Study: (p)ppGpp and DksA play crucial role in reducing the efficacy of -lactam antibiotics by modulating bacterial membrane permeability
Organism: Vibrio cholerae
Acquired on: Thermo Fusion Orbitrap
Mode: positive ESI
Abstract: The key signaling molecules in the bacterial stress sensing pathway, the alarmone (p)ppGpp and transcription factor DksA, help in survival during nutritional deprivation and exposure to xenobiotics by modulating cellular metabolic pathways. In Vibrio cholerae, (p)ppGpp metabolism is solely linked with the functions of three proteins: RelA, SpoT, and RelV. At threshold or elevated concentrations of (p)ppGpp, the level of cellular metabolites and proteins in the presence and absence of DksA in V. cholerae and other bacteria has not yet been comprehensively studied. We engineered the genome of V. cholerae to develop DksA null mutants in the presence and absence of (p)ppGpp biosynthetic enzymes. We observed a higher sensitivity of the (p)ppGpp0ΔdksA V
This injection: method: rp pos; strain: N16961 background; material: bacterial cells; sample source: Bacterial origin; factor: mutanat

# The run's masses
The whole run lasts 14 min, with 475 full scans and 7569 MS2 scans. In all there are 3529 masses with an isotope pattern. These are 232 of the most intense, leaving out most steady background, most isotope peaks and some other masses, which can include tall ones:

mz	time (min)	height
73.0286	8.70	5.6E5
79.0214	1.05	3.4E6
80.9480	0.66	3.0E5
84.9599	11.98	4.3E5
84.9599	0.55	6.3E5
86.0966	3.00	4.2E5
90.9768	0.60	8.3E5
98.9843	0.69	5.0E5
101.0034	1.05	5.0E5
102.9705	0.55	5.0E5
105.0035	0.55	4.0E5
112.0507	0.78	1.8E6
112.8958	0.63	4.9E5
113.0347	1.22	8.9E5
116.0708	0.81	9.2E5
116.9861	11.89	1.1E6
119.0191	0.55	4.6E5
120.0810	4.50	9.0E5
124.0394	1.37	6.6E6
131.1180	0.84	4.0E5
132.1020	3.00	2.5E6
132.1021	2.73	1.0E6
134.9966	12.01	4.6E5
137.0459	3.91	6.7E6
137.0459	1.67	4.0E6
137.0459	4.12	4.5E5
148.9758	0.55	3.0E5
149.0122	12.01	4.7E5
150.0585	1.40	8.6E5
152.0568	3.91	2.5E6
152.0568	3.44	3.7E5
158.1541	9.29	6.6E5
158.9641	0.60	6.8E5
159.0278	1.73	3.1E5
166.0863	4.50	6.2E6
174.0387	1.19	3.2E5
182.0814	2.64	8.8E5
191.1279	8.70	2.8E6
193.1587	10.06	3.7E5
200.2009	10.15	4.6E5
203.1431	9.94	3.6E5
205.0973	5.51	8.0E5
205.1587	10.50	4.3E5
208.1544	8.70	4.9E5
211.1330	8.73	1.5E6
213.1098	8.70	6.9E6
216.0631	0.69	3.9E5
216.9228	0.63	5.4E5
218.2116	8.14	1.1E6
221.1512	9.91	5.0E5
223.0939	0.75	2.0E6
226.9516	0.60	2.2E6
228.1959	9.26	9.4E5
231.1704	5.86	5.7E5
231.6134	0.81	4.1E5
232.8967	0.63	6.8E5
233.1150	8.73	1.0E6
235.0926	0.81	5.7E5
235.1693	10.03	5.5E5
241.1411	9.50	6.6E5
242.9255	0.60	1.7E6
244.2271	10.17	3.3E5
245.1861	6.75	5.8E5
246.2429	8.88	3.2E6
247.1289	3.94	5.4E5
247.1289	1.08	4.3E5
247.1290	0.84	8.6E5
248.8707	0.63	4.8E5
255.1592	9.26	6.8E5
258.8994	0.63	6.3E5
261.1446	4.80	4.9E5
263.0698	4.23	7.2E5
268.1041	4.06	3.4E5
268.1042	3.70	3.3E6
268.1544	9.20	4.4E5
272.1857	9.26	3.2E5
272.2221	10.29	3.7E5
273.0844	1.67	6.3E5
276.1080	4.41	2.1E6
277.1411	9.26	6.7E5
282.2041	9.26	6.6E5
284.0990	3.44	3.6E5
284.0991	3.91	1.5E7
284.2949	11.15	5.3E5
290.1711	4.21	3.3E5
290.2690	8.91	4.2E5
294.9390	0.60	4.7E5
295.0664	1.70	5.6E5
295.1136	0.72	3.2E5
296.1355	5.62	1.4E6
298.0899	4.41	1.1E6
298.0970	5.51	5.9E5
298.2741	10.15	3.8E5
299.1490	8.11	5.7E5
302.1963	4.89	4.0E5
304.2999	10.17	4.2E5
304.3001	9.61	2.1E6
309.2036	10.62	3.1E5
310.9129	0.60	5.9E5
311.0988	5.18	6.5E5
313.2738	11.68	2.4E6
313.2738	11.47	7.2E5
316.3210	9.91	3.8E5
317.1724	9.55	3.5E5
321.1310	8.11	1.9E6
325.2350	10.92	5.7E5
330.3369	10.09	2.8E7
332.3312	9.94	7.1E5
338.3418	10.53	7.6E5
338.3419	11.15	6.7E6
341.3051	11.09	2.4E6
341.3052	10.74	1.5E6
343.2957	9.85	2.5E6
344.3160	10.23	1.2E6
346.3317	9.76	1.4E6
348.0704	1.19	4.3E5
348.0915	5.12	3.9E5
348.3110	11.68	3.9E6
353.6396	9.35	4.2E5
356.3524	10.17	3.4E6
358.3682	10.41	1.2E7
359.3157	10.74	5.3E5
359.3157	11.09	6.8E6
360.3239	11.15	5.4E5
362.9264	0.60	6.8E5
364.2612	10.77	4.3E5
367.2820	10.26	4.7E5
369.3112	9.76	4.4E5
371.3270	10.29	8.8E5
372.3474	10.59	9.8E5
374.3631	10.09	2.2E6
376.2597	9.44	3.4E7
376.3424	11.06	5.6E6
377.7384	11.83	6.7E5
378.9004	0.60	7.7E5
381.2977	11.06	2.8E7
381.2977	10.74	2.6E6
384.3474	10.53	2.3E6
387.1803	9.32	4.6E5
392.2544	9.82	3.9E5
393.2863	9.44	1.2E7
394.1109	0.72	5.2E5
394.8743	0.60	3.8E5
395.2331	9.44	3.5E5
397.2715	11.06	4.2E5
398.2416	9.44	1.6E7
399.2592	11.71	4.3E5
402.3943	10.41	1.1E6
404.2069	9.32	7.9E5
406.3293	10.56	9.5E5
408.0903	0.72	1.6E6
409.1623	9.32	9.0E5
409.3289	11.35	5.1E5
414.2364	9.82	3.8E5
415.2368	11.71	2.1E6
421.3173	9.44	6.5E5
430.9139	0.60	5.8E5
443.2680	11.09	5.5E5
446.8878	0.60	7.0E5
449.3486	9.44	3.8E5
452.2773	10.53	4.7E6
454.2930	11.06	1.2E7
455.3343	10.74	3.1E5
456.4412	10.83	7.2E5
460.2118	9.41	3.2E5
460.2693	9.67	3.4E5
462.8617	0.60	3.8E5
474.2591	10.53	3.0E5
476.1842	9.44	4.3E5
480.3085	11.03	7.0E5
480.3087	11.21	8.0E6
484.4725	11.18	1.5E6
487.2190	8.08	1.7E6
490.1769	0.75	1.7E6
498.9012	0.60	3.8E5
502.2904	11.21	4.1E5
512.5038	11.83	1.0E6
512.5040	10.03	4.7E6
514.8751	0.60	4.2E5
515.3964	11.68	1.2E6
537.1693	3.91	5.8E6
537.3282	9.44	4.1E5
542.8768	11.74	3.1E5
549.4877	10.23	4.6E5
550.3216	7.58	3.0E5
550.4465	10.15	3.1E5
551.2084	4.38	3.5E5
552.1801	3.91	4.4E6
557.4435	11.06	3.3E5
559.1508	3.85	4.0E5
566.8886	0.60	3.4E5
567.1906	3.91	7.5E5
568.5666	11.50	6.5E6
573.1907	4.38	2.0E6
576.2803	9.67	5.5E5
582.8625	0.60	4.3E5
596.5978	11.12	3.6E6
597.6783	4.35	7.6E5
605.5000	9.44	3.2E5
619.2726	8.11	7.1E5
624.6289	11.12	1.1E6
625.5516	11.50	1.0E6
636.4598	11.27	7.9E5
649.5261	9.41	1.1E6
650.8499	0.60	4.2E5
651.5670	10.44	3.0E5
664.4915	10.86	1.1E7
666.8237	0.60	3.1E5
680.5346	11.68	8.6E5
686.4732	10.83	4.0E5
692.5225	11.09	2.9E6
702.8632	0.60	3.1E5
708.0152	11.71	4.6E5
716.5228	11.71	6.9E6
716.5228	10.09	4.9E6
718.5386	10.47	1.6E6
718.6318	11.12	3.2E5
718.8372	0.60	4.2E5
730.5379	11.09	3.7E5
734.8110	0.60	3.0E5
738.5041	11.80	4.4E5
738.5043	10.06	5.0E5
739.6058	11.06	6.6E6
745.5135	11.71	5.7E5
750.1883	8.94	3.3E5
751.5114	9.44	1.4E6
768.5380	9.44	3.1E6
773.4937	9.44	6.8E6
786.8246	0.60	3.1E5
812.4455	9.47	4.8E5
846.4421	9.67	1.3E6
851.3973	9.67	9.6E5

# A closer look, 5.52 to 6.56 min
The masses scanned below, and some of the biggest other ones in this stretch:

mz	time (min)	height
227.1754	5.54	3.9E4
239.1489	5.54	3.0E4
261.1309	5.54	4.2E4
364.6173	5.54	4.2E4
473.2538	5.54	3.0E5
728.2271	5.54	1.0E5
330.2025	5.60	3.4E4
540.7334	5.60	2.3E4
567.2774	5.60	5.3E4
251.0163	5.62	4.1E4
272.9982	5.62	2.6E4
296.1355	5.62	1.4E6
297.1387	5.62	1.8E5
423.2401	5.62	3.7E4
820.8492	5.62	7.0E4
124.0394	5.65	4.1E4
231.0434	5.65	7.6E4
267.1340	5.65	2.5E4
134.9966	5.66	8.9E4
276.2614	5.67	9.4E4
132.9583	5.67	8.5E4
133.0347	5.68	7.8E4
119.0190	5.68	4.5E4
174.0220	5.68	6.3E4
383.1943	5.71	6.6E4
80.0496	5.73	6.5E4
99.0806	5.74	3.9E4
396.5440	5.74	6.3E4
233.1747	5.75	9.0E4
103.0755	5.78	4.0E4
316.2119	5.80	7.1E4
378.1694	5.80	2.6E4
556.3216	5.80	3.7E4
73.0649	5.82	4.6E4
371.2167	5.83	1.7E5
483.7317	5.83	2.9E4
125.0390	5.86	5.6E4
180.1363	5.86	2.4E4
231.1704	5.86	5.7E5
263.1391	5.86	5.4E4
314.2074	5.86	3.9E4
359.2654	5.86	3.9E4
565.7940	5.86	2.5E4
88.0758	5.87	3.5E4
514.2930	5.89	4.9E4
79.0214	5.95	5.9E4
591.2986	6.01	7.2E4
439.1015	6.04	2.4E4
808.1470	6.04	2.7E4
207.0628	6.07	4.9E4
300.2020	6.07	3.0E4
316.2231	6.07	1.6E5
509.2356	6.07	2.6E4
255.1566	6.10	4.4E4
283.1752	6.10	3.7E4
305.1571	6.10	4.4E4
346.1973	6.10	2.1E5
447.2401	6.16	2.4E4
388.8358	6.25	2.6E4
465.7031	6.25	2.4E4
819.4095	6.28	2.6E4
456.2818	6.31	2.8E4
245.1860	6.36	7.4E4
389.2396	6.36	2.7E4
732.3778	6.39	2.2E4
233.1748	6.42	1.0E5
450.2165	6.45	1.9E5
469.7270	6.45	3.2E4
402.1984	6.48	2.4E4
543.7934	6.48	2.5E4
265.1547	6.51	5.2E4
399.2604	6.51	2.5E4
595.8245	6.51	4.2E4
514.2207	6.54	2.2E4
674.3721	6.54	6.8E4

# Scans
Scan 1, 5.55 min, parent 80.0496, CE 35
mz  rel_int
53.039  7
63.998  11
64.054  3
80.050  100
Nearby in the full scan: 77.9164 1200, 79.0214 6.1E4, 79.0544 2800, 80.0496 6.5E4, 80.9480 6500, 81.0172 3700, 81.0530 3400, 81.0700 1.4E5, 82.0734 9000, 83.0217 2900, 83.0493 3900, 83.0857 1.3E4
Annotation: Best ion formula, uncertain: C5H6N+.

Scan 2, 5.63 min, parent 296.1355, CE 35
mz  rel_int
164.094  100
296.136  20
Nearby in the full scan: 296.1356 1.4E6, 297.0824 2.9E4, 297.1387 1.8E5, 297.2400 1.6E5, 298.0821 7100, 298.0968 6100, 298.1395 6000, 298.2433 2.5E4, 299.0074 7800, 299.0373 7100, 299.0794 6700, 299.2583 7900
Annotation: [M+H]+ of C12H17N5O4; a weak lead is N6,N6-Dimethyladenosine, CN(C)c1ncnc2c1ncn2C1OC(CO)C(O)C1O or something close to it. Confidence 0.57. Class: Purine nucleosides. This scan alone may not settle the call.
Candidates for C12H17N5O4 [M+H]+, with the chance of each:
- N6,N6-Dimethyladenosine, CN(C)c1ncnc2c1ncn2C1OC(CO)C(O)C1O 28%
- other 72%
Peak formulas, by exact mass:
- 164.094: C7H10N5+
- 296.136: C12H18N5O4+ (precursor)

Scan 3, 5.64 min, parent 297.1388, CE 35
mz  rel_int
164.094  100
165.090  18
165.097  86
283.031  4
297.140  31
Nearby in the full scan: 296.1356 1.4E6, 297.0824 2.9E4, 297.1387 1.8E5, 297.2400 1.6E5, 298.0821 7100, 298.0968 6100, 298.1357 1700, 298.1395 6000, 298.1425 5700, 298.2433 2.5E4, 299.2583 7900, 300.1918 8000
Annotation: [M+H]+ of C12H17N5O4; a weak lead is N6,N6-Dimethyladenosine, CN(C)c1ncnc2c1ncn2C1OC(CO)C(O)C1O or something close to it. Confidence 0.57. Class: Purine nucleosides. The selected precursor is its M+1 isotope peak. The spectrum may be mixed.

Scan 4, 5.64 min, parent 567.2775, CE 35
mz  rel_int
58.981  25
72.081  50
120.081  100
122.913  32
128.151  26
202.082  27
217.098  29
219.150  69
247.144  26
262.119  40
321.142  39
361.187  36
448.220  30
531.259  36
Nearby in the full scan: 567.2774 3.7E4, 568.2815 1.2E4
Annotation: Best ion formula, uncertain: C25H39N6O9+. Confidence 0.67.
Candidates for C25H38N6O9 [M+H]+, with the chance of each:
- CC(C)C(NC(=O)C(N)Cc1ccccc1)C(=O)NC(CC(N)=O)C(=O)NC(CO)C(=O)NC(C(=O)O)C(C)O (in silico) 8%
- CC(C)C(NC(=O)C(N)Cc1ccccc1)C(=O)NC(CO)C(=O)NC(CC(N)=O)C(=O)NC(C(=O)O)C(C)O (in silico) 3%
- other 89%
Peak formulas, by exact mass:
- 72.081: C4H10N+
- 120.081: C8H10N+
- 202.082: C7H12N3O4+
- 217.098: C12H13N2O2+
- 219.150: C13H19N2O+
- 247.144: C14H19N2O2+
- 262.119: C13H16N3O3+
- 321.142: C11H21N4O7+
- 448.220: C21H30N5O6+
- 531.259: C25H35N6O7+ (2 H2O lost)

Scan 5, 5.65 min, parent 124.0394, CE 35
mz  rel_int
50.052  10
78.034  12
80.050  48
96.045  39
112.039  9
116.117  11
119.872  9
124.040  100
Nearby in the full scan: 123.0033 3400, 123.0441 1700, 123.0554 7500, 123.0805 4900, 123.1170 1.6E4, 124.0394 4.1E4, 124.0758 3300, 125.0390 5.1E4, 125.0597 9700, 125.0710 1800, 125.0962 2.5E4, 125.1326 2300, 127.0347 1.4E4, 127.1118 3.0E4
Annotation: [M+H]+ of C6H5NO2, probably nicotinic acid, O=C(O)c1cccnc1. Confidence 0.73. Class: Pyridines and derivatives.
Candidates for C6H5NO2 [M+H]+, with the chance of each:
- nicotinic acid, O=C(O)c1cccnc1 73%
- Isonicotinic acid, O=C(O)c1ccncc1 7%
- 1,4-dihydrofuro[3,4-b]pyrrol-6-one, O=C1OCc2cc[nH]c21 3%
- other 17%
Peak formulas, by exact mass:
- 78.034: C5H4N+ (CH2O2 lost)
- 80.050: C5H6N+ (CO2 lost)
- 96.045: C5H6NO+ (CO lost)
- 124.040: C6H6NO2+ (precursor)

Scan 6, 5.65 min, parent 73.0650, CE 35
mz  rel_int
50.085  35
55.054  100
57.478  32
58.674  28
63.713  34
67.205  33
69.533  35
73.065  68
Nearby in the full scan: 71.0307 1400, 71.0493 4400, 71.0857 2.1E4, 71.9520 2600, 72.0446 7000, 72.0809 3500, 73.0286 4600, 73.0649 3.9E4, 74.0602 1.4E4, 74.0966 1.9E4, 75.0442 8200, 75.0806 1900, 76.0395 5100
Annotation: Composition C4H9O+; not identified further. This scan alone may not settle the call. Much of the strong signal is not assigned to this ion.

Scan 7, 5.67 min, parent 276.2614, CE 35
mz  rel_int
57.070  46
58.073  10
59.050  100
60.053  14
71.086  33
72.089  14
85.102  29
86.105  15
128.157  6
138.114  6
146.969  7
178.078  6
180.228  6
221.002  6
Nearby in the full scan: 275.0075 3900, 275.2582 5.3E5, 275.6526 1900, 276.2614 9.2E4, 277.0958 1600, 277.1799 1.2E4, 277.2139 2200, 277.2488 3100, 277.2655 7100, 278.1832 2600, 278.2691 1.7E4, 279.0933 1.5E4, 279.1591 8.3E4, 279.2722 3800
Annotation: C16H35O3+; most likely C16H34O3 as [M+H]+. No structure assigned. The selected precursor is its M+1 isotope peak. Confidence 0.92.

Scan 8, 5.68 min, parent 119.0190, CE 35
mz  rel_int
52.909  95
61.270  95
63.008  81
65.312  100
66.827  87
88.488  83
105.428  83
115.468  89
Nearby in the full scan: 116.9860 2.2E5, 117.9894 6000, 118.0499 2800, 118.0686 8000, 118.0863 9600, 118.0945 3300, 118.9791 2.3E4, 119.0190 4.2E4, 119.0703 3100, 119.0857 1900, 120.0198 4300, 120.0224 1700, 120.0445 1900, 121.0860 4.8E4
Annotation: Reads as magnesium adduct ion (MgC2H7O4+). This scan alone may not settle the call. Confidence 0.71.

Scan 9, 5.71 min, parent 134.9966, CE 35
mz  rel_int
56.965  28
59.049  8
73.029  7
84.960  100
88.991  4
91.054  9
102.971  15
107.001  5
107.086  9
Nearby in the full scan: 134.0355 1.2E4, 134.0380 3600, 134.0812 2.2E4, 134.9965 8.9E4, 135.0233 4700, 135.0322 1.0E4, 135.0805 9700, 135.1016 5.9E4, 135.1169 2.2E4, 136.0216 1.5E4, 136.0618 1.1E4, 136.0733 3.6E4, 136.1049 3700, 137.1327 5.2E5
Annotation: Reads as calcium adduct ion (CaC2H7O4+). Confidence 0.78. The spectrum may be mixed.

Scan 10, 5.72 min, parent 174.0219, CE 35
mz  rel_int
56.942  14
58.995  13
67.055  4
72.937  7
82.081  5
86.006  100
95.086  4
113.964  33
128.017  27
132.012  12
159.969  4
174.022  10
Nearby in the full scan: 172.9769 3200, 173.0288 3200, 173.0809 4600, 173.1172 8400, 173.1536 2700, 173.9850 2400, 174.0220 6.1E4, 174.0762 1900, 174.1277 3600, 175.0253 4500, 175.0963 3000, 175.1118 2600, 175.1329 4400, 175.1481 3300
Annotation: C6H8NO3S+; most likely C6H7NO3S as [M+H]+. No structure assigned. Confidence 0.71.
Candidates for C6H7NO3S [M+H]+, with the chance of each:
- CC(=O)C1=NC(C(=O)O)CS1 (in silico) 16%
- 7-oxo-4-thia-1-azabicyclo[3.2.0]heptane-2-carboxylic acid, O=C(O)C1CSC2CC(=O)N21 10%
- 7-oxo-3-thia-1-azabicyclo[3.2.0]heptane-2-carboxylic acid, O=C(O)C1SCC2CC(=O)N21 4%
- other 70%
Peak formulas, by exact mass:
- 58.995: C2H3S+
- 67.055: C5H7+
- 86.006: C3H4NS+ (C3H4O3 lost)
- 113.964: C3NO2S+ (C3H8O lost)
- 128.017: C5H6NOS+ (CH2O2 lost)
- 132.012: C4H6NO2S+ (C2H2O lost)
- 174.022: C6H8NO3S+ (precursor)

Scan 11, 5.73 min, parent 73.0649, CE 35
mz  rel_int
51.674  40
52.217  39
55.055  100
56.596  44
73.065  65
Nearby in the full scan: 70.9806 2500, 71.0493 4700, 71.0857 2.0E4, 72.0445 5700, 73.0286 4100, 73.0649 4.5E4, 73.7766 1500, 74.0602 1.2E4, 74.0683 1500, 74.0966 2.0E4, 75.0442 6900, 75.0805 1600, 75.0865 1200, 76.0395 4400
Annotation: Composition C4H9O+; not identified further. This scan alone may not settle the call.

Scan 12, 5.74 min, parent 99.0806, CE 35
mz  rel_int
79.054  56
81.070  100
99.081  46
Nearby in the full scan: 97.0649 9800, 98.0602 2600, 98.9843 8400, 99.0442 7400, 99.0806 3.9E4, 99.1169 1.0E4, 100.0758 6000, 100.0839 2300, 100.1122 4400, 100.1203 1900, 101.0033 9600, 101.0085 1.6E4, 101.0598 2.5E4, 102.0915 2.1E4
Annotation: C6H11O+; most likely C6H10O as [M+H]+. No structure assigned. Confidence 0.84.
Candidates for C6H10O [M+H]+, with the chance of each:
- Cyclohexanone, O=C1CCCCC1 12%
- 4-Hexenal, CC=CCCC=O 6%
- 5-Hexene-2-one, C=CCCC(C)=O 3%
- other 79%
Peak formulas, by exact mass:
- 81.070: C6H9+ (H2O lost)
- 99.081: C6H11O+ (precursor)

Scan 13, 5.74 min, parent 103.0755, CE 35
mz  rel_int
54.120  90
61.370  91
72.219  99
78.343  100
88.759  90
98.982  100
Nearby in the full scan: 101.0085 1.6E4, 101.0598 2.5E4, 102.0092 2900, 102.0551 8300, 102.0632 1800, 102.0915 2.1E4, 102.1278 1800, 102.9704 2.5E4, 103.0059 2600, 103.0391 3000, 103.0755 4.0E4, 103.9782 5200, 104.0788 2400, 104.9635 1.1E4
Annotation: Best ion formula, uncertain: C5H11O2+. This scan alone may not settle the call. Much of the strong signal is not assigned to this ion.

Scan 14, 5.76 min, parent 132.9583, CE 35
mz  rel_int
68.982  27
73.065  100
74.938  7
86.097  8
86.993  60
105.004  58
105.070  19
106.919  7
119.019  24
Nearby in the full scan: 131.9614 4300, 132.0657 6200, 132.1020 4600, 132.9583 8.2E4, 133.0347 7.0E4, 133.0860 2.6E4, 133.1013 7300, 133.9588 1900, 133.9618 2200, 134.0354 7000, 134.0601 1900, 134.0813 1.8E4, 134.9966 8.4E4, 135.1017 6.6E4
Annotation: No formula scored well. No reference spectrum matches. The spectrum may be mixed.

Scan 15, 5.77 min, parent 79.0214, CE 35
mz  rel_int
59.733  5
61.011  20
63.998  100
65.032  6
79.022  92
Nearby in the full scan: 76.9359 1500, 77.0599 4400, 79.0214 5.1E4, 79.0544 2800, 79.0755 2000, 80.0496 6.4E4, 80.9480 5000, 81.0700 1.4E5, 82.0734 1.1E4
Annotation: C2H7OS+; most likely C2H6OS as [M+H]+. No structure assigned. Confidence 0.77.
Candidates for C2H6OS [M+H]+, with the chance of each:
- Dimethyl sulfoxide, C[S+](C)[O-] 44%
- 2-Mercaptoethanol, OCCS 15%
- 1-sulfanylethanol, CC(O)S 6%
- other 35%
Peak formulas, by exact mass:
- 61.011: C2H5S+ (H2O lost)
- 79.022: C2H7OS+ (precursor)

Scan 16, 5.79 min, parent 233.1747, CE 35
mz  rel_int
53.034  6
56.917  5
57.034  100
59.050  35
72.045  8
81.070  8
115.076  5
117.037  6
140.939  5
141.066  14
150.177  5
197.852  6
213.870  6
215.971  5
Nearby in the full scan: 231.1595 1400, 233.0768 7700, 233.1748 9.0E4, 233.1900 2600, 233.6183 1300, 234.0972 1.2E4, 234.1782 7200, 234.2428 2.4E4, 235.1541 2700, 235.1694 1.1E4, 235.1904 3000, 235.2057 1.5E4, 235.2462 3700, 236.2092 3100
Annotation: Best ion formula, uncertain: C12H25O4+. This scan alone may not settle the call. Confidence 0.90.
Peak formulas, by exact mass:
- 57.034: C3H5O+
- 59.050: C3H7O+
- 81.070: C6H9+
- 115.076: C6H11O2+

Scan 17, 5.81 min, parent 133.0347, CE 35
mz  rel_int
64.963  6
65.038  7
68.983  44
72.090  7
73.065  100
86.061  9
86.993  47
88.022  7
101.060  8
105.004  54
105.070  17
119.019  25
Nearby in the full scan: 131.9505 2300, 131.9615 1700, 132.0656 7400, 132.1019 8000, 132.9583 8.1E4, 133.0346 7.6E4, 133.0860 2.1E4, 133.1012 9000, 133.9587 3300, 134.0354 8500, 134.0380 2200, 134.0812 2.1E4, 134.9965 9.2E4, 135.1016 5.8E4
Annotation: Reads as magnesium adduct ion (MgC3H9O4+). Confidence 0.97. The spectrum may be mixed.

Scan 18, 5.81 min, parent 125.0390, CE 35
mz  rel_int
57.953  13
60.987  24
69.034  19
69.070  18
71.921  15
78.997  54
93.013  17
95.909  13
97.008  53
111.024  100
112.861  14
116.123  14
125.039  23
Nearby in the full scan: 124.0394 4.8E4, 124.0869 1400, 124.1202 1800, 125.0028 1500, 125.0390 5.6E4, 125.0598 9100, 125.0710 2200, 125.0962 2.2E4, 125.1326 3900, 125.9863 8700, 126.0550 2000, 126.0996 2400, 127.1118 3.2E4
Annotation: Reads as aluminium adduct ion (AlC2H10O4+). Confidence 0.86.

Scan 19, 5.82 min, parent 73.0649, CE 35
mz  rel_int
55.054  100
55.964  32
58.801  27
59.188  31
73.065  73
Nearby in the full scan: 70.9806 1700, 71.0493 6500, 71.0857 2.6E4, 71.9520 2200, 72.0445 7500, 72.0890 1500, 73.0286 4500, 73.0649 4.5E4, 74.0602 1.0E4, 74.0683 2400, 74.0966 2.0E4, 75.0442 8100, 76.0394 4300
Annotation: Composition C4H9O+; not identified further. This scan alone may not settle the call. Confidence 0.98.
Candidates for C4H8O [M+H]+, with the chance of each:
- 2-methylpropanal, CC(C)C=O 13%
- Butanone, CCC(C)=O 7%
- Butanal, CCCC=O 3%
- other 77%
Peak formulas, by exact mass:
- 55.054: C4H7+ (H2O lost)
- 73.065: C4H9O+ (precursor)

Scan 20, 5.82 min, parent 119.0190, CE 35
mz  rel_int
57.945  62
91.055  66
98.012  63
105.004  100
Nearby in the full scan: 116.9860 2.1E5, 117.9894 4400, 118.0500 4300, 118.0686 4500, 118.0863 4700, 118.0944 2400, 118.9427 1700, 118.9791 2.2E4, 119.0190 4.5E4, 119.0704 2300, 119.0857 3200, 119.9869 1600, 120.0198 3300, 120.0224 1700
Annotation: Reads as magnesium adduct ion (MgC2H7O4+). This scan alone may not settle the call. Confidence 0.73.

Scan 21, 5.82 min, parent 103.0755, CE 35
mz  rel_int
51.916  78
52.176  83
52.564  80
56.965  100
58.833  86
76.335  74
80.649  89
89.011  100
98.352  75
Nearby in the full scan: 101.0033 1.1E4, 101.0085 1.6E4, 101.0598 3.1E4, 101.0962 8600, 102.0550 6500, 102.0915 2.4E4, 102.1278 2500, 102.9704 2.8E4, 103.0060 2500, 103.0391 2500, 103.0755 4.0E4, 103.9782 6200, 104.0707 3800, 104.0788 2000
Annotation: C5H11O2+; most likely C5H10O2 as [M+H]+. No structure assigned. Much of the strong signal is not assigned to this ion.

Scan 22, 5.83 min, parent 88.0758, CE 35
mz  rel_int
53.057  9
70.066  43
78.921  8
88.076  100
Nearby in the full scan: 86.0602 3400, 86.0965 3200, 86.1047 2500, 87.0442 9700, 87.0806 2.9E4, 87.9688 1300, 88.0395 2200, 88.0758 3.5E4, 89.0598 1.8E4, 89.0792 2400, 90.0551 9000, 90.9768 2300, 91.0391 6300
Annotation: C4H10NO+; most likely C4H9NO as [M+H]+. No structure assigned. Confidence 0.77.
Candidates for C4H9NO [M+H]+, with the chance of each:
- 2-(1-Aziridinyl)ethanol, OCCN1CC1 26%
- (1-methylaziridin-2-yl)methanol, CN1CC1CO 5%
- 1-(methylamino)prop-2-en-1-ol, C=CC(O)NC 4%
- other 65%
Peak formulas, by exact mass:
- 70.066: C4H8N+ (H2O lost)
- 88.076: C4H10NO+ (precursor)

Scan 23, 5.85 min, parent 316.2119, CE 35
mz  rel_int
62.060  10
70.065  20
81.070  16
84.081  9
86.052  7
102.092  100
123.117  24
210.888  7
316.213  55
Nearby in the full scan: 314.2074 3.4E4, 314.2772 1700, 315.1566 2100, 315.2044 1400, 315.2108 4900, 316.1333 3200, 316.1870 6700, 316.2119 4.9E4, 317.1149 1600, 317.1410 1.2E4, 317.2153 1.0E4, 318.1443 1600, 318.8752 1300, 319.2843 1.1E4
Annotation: Composition C16H30NO5+; not identified further. Confidence 1.00. Class: Fatty Acyls.
Peak formulas, by exact mass:
- 62.060: C2H8NO+
- 70.065: C4H8N+
- 81.070: C6H9+
- 84.081: C5H10N+
- 102.092: C5H12NO+
- 123.117: C9H15+
- 316.213: C16H30NO5+ (precursor)

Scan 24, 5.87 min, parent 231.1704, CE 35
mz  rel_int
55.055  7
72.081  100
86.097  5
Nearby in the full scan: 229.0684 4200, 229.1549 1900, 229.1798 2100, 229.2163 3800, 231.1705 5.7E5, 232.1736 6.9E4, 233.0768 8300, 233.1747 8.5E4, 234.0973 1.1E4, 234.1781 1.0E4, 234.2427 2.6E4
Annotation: C11H23N2O3+; most likely C11H22N2O3 as [M+H]+. No structure assigned. Confidence 1.00.
Candidates for C11H22N2O3 [M+H]+, with the chance of each:
- Valylleucine, CC(C)CC(NC(=O)C(N)C(C)C)C(=O)O 8%
- ValylIsoleucine, CCC(C)C(NC(=O)C(N)C(C)C)C(=O)O 5%
- other 87%
Peak formulas, by exact mass:
- 55.055: C4H7+
- 72.081: C4H10N+
- 86.097: C5H12N+

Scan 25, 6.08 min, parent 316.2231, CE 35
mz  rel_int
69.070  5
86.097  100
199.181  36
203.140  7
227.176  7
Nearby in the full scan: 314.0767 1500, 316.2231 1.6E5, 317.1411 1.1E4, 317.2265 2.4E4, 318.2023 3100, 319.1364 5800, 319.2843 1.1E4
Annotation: C15H30N3O4+; most likely C15H29N3O4 as [M+H]+. No structure assigned. Confidence 1.00. Class: Polypeptides.
Candidates for C15H29N3O4 [M+H]+, with the chance of each:
- Ile-Ile-Ala, CCC(C)C(N)C(=O)NC(C(=O)NC(C)C(=O)O)C(C)CC 9%
- Leu-Leu-Ala, CC(C)CC(N)C(=O)NC(CC(C)C)C(=O)NC(C)C(=O)O 6%
- Ile-Leu-Ala, CCC(C)C(N)C(=O)NC(CC(C)C)C(=O)NC(C)C(=O)O 6%
- Leu-Ile-Ala, CCC(C)C(NC(=O)C(N)CC(C)C)C(=O)NC(C)C(=O)O 5%
- other 74%
Peak formulas, by exact mass:
- 69.070: C5H9+
- 86.097: C5H12N+
- 199.181: C11H23N2O+
- 203.140: C9H19N2O3+
- 227.176: C12H23N2O2+ (C3H7NO2 lost)

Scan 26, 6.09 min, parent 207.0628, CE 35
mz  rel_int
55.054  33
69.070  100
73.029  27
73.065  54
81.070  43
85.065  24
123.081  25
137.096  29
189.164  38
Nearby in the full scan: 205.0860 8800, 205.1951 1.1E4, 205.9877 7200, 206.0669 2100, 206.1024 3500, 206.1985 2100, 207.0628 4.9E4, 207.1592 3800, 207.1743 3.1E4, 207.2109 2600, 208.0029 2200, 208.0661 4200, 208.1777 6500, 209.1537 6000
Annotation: Composition C9H12NaO4+; not identified further. Another ion of the same compound would help confirm this. Confidence 0.98.
Peak formulas, by exact mass:
- 55.054: C4H7+
- 69.070: C5H9+
- 73.029: C3H5O2+
- 73.065: C4H9O+
- 81.070: C6H9+
- 85.065: C5H9O+
- 123.081: C8H11O+ (CHNaO3 lost)

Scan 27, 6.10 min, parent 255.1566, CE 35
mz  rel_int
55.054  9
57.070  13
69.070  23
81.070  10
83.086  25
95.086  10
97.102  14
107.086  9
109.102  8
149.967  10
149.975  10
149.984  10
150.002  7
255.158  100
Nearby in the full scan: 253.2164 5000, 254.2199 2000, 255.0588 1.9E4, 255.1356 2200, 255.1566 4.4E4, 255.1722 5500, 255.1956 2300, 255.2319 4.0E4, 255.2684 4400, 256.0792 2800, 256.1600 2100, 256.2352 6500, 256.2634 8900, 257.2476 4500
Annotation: Composition C12H24NaO4+; not identified further. Another ion of the same compound would help confirm this. Confidence 0.96.
Peak formulas, by exact mass:
- 55.054: C4H7+
- 57.070: C4H9+
- 69.070: C5H9+
- 81.070: C6H9+
- 83.086: C6H11+
- 95.086: C7H11+
- 97.102: C7H13+
- 107.086: C8H11+
- 109.102: C8H13+
- 255.158: C12H24NaO4+ (precursor)

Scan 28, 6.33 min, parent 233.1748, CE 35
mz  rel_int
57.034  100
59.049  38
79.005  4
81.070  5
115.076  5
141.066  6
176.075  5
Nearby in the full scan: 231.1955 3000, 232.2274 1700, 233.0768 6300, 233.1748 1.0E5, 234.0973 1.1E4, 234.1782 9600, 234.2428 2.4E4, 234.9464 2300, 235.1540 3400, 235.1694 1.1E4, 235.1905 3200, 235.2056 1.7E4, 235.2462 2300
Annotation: Composition C12H25O4+; not identified further. Confidence 0.98.
Candidates, with the chance of each:
- C=CCOCC(C)OCC(C)OCC(C)O as [M+H]+ 5%
- Tetrapropylene glycol, CC(O)COC(C)COC(C)COC(C)CO as [M+H-H2O]+ 5%
- other 90%
Peak formulas, by exact mass:
- 57.034: C3H5O+
- 59.049: C3H7O+
- 81.070: C6H9+
- 115.076: C6H11O2+

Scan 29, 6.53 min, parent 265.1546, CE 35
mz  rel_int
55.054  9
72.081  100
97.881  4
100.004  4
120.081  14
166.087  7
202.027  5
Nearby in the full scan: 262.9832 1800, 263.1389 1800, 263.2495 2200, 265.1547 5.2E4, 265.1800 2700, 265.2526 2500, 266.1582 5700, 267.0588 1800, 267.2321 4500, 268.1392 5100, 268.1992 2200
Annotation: Composition C14H21N2O3+; not identified further. Confidence 1.00. Class: Carboxylic acids and derivatives.
Peak formulas, by exact mass:
- 55.054: C4H7+
- 72.081: C4H10N+
- 100.004: C3H2NO3+
- 120.081: C8H10N+
- 166.087: C9H12NO2+ (C5H9NO lost)

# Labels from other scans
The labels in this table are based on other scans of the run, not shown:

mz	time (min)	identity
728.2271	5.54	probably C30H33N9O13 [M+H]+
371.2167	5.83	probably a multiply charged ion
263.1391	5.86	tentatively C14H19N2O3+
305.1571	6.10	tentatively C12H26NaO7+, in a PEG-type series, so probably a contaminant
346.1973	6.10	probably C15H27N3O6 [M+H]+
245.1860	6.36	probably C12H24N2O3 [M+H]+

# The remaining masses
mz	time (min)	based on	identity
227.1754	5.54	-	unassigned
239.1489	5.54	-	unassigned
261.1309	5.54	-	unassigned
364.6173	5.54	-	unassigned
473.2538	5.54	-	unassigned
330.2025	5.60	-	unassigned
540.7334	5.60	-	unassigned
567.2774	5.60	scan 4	tentatively C25H39N6O9+
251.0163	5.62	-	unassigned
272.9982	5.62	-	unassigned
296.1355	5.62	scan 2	tentatively N6,N6-Dimethyladenosine or an isomer, C12H17N5O4 [M+H]+
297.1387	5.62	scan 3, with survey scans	probably an isotope peak of 296.1355
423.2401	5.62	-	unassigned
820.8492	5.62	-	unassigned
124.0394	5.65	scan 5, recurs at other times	likely nicotinic acid, C6H5NO2 [M+H]+ (perhaps background, or a peak's tail)
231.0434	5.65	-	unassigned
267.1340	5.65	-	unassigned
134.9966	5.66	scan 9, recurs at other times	probably a calcium adduct ion (perhaps background, or a peak's tail)
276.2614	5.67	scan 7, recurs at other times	perhaps an isotope peak of C16H35O3+ (perhaps background, or a peak's tail)
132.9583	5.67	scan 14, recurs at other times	unassigned (perhaps background, or a peak's tail)
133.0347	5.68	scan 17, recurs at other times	probably a magnesium adduct ion (perhaps background, or a peak's tail)
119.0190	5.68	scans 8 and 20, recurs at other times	probably a magnesium adduct ion (perhaps background, or a peak's tail)
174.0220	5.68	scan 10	probably C6H7NO3S [M+H]+
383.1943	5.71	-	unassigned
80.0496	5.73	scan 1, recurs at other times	tentatively C5H6N+ (perhaps background, or a peak's tail)
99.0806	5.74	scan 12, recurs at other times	probably C6H10O [M+H]+ (perhaps background, or a peak's tail)
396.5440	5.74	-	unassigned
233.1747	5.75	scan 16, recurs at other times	tentatively C12H25O4+ (perhaps background, or a peak's tail)
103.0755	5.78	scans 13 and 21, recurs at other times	probably C5H10O2 [M+H]+ (the spectrum may be mixed) (perhaps background, or a peak's tail)
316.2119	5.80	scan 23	C16H30NO5+
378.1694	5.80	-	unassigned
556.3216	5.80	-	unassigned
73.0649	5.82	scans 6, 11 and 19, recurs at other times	probably C4H9O+ (the spectrum may be mixed) (perhaps background, or a peak's tail)
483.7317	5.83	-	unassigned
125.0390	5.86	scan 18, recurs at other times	probably an aluminium adduct ion (perhaps background, or a peak's tail)
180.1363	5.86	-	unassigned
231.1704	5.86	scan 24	probably C11H22N2O3 [M+H]+
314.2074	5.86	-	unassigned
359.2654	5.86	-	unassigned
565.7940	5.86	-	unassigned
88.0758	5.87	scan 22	probably C4H9NO [M+H]+
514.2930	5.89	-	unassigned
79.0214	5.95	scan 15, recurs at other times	probably C2H6OS [M+H]+ (perhaps background, or a peak's tail)
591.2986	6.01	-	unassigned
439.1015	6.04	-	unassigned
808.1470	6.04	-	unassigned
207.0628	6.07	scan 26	probably C9H12NaO4+
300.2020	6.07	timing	probably [M+NH4]+ of the molecule that gives 305.1571 (tentatively C12H26O7), in a PEG-type series, so probably a contaminant
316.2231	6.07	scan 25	probably C15H29N3O4 [M+H]+
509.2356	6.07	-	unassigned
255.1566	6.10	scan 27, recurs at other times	probably C12H24NaO4+ (perhaps background, or a peak's tail)
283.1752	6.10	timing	probably [M+H]+ of the molecule that gives 305.1571 (tentatively C12H26O7), in a PEG-type series, so probably a contaminant
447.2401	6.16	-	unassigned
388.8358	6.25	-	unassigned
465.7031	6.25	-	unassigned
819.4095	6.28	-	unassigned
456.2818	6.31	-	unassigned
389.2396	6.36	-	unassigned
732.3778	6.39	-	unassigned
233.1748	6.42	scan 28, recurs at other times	C12H25O4+ (perhaps background, or a peak's tail)
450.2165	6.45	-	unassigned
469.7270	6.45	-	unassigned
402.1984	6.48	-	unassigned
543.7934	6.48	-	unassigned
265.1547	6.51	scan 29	C14H21N2O3+
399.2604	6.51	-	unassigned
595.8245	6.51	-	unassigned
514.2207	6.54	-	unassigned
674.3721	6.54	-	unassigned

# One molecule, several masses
- At 6.10 min, 3 masses probably come from one molecule, C12H26O7, in a PEG-type series, so probably a contaminant: 305.1571 [M+Na]+, 283.1752 [M+H]+ and 300.2020 [M+NH4]+.